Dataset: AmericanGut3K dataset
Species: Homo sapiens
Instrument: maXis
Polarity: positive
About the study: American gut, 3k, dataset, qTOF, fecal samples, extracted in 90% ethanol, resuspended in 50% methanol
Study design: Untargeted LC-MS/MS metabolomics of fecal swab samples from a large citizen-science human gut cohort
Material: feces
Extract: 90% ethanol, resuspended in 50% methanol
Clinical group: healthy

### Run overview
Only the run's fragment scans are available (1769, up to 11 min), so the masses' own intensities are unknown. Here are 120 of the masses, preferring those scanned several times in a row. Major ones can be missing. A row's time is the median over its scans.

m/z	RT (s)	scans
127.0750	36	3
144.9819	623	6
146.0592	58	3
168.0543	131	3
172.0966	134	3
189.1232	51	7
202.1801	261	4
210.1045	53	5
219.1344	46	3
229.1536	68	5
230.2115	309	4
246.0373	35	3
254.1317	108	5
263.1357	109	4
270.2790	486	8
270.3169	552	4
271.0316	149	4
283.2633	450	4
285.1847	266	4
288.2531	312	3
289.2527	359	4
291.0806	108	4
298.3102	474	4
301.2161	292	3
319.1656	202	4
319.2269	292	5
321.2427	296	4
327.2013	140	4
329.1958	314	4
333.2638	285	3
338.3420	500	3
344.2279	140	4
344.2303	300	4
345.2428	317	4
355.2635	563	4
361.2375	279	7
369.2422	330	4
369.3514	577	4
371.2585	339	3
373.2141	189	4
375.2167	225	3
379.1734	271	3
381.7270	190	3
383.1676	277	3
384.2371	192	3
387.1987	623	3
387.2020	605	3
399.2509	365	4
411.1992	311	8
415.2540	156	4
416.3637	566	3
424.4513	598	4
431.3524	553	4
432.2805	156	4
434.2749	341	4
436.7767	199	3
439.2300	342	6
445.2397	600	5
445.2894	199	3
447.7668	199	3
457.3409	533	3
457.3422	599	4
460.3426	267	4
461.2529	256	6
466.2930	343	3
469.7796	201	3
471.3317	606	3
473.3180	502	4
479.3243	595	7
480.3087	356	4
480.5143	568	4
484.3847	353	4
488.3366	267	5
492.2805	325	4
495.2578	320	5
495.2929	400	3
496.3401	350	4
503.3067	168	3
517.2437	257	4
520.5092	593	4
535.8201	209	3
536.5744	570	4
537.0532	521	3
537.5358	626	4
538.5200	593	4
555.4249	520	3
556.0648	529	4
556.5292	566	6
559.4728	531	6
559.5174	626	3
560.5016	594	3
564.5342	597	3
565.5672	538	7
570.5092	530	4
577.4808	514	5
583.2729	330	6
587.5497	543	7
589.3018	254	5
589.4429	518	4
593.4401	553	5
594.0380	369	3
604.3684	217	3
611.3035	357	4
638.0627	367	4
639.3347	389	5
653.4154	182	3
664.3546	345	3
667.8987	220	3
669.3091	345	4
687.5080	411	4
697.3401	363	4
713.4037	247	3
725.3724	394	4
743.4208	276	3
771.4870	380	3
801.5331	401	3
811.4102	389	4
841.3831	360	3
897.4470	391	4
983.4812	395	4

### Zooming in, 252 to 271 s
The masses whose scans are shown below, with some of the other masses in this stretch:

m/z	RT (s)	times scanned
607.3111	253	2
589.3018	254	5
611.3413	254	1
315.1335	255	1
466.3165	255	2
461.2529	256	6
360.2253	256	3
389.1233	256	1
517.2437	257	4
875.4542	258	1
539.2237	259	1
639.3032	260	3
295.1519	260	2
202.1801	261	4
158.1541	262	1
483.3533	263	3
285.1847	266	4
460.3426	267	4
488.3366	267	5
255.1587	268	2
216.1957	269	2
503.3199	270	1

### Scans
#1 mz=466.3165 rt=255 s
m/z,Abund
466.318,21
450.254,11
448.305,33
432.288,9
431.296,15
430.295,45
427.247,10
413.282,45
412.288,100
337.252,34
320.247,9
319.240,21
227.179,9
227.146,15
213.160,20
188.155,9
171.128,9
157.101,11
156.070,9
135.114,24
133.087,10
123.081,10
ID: Mass differences fit H2O to 448.305, 2 H2O to 430.295. Composition C26H44NO6+; not identified further.

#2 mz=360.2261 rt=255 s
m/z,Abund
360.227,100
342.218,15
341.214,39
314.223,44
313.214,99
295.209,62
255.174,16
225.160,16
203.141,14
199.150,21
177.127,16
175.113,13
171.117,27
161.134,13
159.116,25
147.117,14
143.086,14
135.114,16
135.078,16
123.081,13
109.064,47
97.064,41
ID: Fragments with one fitting formula: 171.117 C13H15+, 159.116 C12H15+, 147.117 C11H15+, 123.081 C8H11O+. No formula scored well. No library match.

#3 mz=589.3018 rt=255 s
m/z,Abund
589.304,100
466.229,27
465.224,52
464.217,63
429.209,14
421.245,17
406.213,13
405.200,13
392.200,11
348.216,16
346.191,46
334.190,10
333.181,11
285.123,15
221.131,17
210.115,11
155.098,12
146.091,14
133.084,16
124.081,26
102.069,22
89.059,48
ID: C33H41N4O6+; most likely C33H40N4O6 as [M+H]+. No structure assigned. This scan alone may not settle the call.
Structure candidates for C33H40N4O6 [M+H]+, most likely first: 27% C=CC1=C(C)C(CC2=NC(=Cc3[nH]c(CC4NC(=O)C(C)=C4CC)c(C)c3CCC(=O)O)C(CCC(=O)O)=C2C)NC1=O; 4% CCC1=C(C)C(C=c2[nH]c(=Cc3[nH]c(CC4NC(=O)C(C)=C4CC)c(C)c3CCC(=O)O)c(CCC(=O)O)c2C)=NC1=O; 3% CCC1=C(C)C(=O)N=C1C=c1[nH]c(=Cc2[nH]c(CC3NC(=O)C(CC)=C3C)c(C)c2CCC(=O)O)c(CCC(=O)O)c1C; 66% something else

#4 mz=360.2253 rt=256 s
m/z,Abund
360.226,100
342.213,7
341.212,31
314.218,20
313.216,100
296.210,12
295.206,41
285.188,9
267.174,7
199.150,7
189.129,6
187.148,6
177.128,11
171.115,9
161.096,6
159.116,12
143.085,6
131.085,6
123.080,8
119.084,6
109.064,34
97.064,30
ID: Fragments with one fitting formula: 159.116 C12H15+, 143.085 C11H11+, 131.085 C10H11+, 119.084 C9H11+. No formula scored well. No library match.

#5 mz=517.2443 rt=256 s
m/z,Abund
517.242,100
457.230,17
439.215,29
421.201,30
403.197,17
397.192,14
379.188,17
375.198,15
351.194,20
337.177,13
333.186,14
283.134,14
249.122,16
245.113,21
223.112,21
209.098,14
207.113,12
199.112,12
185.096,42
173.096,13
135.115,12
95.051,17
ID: Tentative composition C28H37O9+.
Structure candidates for C28H36O9 [M+H]+, most likely first: 31% CC(=O)OC1CC(O)C23COC(O)C1(C)C2CC(O)C1(C)C3C(=O)CC2(C)C(c3ccoc3)CC3OC321; 13% CC(=O)OC1CC(O)C23COC(O)C1(C)C2CC(O)C1(C)C2C(=O)CC(c4ccoc4)C2(C)CC(=O)C13; 56% something else

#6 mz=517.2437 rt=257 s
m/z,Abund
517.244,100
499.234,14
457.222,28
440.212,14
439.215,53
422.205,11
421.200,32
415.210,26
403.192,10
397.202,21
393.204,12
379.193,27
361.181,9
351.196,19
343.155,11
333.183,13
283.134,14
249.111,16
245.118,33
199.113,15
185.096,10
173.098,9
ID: Mass differences fit H2O to 499.234, C2H4O2 to 457.222. C28H37O9+; most likely C28H36O9 as [M+H]+. No structure assigned.

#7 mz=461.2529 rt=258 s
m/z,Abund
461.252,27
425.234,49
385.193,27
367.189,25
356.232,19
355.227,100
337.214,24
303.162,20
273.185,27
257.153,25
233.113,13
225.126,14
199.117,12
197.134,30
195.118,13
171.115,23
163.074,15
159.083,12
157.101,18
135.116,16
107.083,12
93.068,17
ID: Tentative composition C26H37O7+.
Structure candidates for C26H36O7 [M+H]+, most likely first: 15% CC(=O)OC1CCC2(COC=O)C(CCC3C4C(O)CC(C5=CC(=O)OC5)C4(C)CCC32)C1; 14% CC(=O)OC1CC2(O)C3CCC4CC(OC=O)CCC4(C)C3CCC2(C)C1C1=CC(=O)OC1; 10% CC(=O)OC1CCC2(COC=O)C(CCC3C2CCC2(C)C(C4=CC(=O)OC4)CCC32O)C1; 61% something else

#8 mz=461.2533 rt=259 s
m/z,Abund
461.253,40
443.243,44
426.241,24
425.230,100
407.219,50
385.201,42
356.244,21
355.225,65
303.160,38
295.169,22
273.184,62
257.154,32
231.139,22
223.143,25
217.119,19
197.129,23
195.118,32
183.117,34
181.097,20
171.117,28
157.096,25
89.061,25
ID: Mass differences fit H2O to 443.243, 2 H2O to 425.230, 3 H2O to 407.219. Fragments: 425.230 C26H33O5+, 355.225 C23H31O3+, 273.184 C18H25O2+. Tentative composition C26H37O7+.

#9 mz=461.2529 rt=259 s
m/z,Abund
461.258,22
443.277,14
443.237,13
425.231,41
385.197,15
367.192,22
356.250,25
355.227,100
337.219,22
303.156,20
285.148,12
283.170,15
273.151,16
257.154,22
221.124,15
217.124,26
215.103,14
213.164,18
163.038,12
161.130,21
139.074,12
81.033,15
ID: Mass differences fit 2 H2O to 425.231. Tentative composition C26H37O7+. This scan alone may not settle the call.

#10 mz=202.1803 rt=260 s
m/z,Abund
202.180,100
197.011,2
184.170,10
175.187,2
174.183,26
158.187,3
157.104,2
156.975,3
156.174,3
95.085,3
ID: Mass differences fit H2O to 184.170, CH2O2 to 156.174. Composition C11H24NO2+; not identified further. This scan alone may not settle the call.

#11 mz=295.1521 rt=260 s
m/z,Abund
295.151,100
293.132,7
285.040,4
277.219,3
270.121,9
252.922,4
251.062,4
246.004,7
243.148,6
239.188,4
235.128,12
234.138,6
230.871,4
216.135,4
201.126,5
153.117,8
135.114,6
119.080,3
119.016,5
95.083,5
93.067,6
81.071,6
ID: Tentative composition C14H24NaO5+. This scan alone may not settle the call.

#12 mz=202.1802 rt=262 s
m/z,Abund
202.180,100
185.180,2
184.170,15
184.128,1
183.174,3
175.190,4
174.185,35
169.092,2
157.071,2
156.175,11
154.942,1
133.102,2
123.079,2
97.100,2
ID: Mass differences fit CO to 174.185, CH2O2 to 156.175. C11H24NO2+; most likely C11H23NO2 as [M+H]+. No structure assigned. This scan alone may not settle the call.

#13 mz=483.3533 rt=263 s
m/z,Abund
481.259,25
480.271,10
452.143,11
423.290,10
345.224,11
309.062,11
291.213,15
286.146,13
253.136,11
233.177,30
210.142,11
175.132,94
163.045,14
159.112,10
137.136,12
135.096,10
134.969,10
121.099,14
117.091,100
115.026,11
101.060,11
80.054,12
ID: Fragments: 175.132 C9H19O3+, 117.091 C6H13O2+, 101.060 C5H9O2+. [M+H]+ of C24H50O9, probably PPG (8), CC(O)COC(C)COC(C)COC(C)COC(C)COC(C)COC(C)COC(C)CO.

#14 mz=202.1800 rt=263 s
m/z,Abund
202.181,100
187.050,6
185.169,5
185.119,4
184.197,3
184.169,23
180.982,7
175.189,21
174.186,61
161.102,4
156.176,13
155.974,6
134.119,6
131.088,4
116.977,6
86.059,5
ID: Mass differences fit H2O to 184.169, CO to 174.186. C11H24NO2+; most likely C11H23NO2 as [M+H]+. No structure assigned. This scan alone may not settle the call.

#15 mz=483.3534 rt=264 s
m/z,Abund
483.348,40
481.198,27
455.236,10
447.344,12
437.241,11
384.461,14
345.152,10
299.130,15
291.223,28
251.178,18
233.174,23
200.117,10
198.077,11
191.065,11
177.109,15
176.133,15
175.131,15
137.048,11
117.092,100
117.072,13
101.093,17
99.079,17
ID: [M+H]+ of C24H50O9; best candidate, uncertain: PPG (8), CC(O)COC(C)COC(C)COC(C)COC(C)COC(C)COC(C)COC(C)CO. Much of the strong signal is not assigned to this ion.

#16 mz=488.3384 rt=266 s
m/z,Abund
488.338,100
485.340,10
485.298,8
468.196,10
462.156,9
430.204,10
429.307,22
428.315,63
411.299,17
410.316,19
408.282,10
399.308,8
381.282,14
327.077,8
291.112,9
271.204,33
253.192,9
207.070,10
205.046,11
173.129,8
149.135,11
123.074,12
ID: Mass differences fit C2H4O2 to 428.315. Peaks explained: 428.315 C27H42NO3+, 399.308 C23H43O5+, 271.204 C19H27O+. Tentative composition C29H46NO5+.

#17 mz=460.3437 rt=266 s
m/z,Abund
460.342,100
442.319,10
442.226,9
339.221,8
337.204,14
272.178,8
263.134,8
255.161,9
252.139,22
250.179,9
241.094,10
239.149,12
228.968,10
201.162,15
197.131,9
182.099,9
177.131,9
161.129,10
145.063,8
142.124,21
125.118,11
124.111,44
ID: Tentative composition C28H46NO4+. This scan alone may not settle the call.

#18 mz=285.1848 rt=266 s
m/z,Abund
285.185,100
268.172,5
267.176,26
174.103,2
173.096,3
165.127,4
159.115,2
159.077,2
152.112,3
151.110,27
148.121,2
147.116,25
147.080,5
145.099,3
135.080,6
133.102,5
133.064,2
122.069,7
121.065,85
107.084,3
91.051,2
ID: [M+H]+ of C19H24O2, probably Androsta-1,4-Dien-3,17-Dione, CC12C=CC(=O)C=C1CCC1C2CCC2(C)C(=O)CCC12. Likely class: Steroids and steroid derivatives.
Structure candidates for C19H24O2 [M+H]+, most likely first: 75% Androsta-1,4-Dien-3,17-Dione, CC12C=CC(=O)C=C1CCC1C2CCC2(C)C(=O)CCC12; 10% CC12CCC3C(CCC4=CC(=O)C=CC43C)C1CC(=O)C2; 15% something else

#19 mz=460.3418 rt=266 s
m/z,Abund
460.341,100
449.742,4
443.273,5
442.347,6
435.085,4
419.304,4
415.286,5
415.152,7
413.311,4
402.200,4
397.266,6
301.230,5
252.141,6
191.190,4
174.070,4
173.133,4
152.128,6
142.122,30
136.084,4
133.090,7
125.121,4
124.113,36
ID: Tentative composition C28H46NO4+.

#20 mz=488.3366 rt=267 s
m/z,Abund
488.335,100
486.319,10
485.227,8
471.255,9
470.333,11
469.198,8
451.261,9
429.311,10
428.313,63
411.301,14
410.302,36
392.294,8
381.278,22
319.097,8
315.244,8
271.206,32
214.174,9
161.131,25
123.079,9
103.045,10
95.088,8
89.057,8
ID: Mass differences fit C2H4O2 to 428.313. Tentative composition C29H46NO5+. Likely class: Steroids and steroid derivatives.

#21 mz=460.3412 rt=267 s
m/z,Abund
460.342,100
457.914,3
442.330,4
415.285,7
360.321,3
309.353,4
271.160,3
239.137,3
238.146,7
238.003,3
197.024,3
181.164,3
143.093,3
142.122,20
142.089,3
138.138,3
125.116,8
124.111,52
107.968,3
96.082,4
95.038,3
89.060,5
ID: Fragments: 442.330 C28H44NO3+, 415.285 C26H39O4+, 142.122 C8H16NO+, 124.111 C8H14N+. Tentative composition C28H46NO4+.

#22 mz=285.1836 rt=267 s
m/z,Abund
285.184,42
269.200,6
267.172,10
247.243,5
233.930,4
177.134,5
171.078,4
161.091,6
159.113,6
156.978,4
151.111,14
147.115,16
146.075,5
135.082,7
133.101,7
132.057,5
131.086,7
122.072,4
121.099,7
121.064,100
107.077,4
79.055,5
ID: Tentatively Androsta-1,4-Dien-3,17-Dione, CC12C=CC(=O)C=C1CCC1C2CCC2(C)C(=O)CCC12 or a related isomer (C19H24O2, [M+H]+). This scan alone may not settle the call.
Structure candidates, most likely first: 29% Androsta-1,4-Dien-3,17-Dione, CC12C=CC(=O)C=C1CCC1C2CCC2(C)C(=O)CCC12 as [M+H]+; 8% CC12C=CC(=O)C=C1CCC1C2CCC2(C)C(O)CCC12O as [M+H-H2O]+; 8% CC12CCC3C(CCC4=CC(=O)C=CC43C)C1CC(=O)C2 as [M+H]+; 6% CC12C=CC(=O)C=C1CCC1C2CCC2(C)C(O)=CCC12 as [M+H]+; 49% something else

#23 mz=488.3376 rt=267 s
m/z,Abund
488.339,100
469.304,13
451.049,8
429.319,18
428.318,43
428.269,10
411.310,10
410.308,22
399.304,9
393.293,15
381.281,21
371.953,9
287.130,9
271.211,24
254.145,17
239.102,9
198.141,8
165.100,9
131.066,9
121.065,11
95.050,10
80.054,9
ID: Mass differences fit C2H4O2 to 428.318. Fragments with one fitting formula: 121.065 C8H9O+, 95.050 C6H7O+. No formula scored well. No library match.

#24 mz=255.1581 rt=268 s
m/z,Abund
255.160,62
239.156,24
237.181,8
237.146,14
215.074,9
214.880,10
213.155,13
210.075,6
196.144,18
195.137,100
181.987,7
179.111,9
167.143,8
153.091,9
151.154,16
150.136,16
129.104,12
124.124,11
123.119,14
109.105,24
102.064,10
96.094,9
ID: Mass differences fit H2O to 237.146, C2H4O2 to 195.137. Candidate ion formulas, none certain: C14H23O4+ 0.46. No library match.

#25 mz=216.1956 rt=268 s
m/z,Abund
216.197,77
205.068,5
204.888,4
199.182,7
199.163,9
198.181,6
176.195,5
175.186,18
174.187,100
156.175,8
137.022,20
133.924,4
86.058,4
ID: Composition C12H26NO2+; not identified further. This scan alone may not settle the call. Much of the strong signal is not assigned to this ion.

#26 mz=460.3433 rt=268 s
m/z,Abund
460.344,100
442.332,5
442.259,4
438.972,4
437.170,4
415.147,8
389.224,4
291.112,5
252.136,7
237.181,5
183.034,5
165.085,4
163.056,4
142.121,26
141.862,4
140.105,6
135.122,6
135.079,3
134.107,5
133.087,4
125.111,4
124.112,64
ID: Tentative composition C28H46NO4+. This scan alone may not settle the call.

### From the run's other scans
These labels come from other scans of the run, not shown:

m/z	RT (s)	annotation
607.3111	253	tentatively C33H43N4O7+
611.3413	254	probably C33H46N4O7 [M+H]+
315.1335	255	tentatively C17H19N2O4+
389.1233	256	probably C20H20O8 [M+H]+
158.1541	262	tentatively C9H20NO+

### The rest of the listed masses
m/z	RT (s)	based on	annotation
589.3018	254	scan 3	probably C33H40N4O6 [M+H]+
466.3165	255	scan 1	probably C26H44NO6+
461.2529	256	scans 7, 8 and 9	tentatively C26H37O7+
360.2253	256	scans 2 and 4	unlabelled
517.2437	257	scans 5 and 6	probably C28H36O9 [M+H]+
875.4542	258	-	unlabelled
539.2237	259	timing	probably [M+Na]+ of the molecule that gives 517.2437 (C28H36O9)
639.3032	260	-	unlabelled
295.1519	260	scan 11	tentatively C14H24NaO5+
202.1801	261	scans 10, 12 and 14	probably C11H23NO2 [M+H]+
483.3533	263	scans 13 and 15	likely PPG (8), C24H50O9 [M+H]+, usually a lab contaminant
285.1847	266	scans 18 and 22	likely Androsta-1,4-Dien-3,17-Dione, C19H24O2 [M+H]+
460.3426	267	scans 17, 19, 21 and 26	tentatively C28H46NO4+
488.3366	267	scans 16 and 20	tentatively C29H46NO5+
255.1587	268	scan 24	unlabelled
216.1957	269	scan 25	probably C12H26NO2+ (the spectrum may be mixed)
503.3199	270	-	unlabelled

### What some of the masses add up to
- At 257 s, 2 masses probably come from one molecule, C28H36O9: 517.2437 [M+H]+ and 539.2237 [M+Na]+.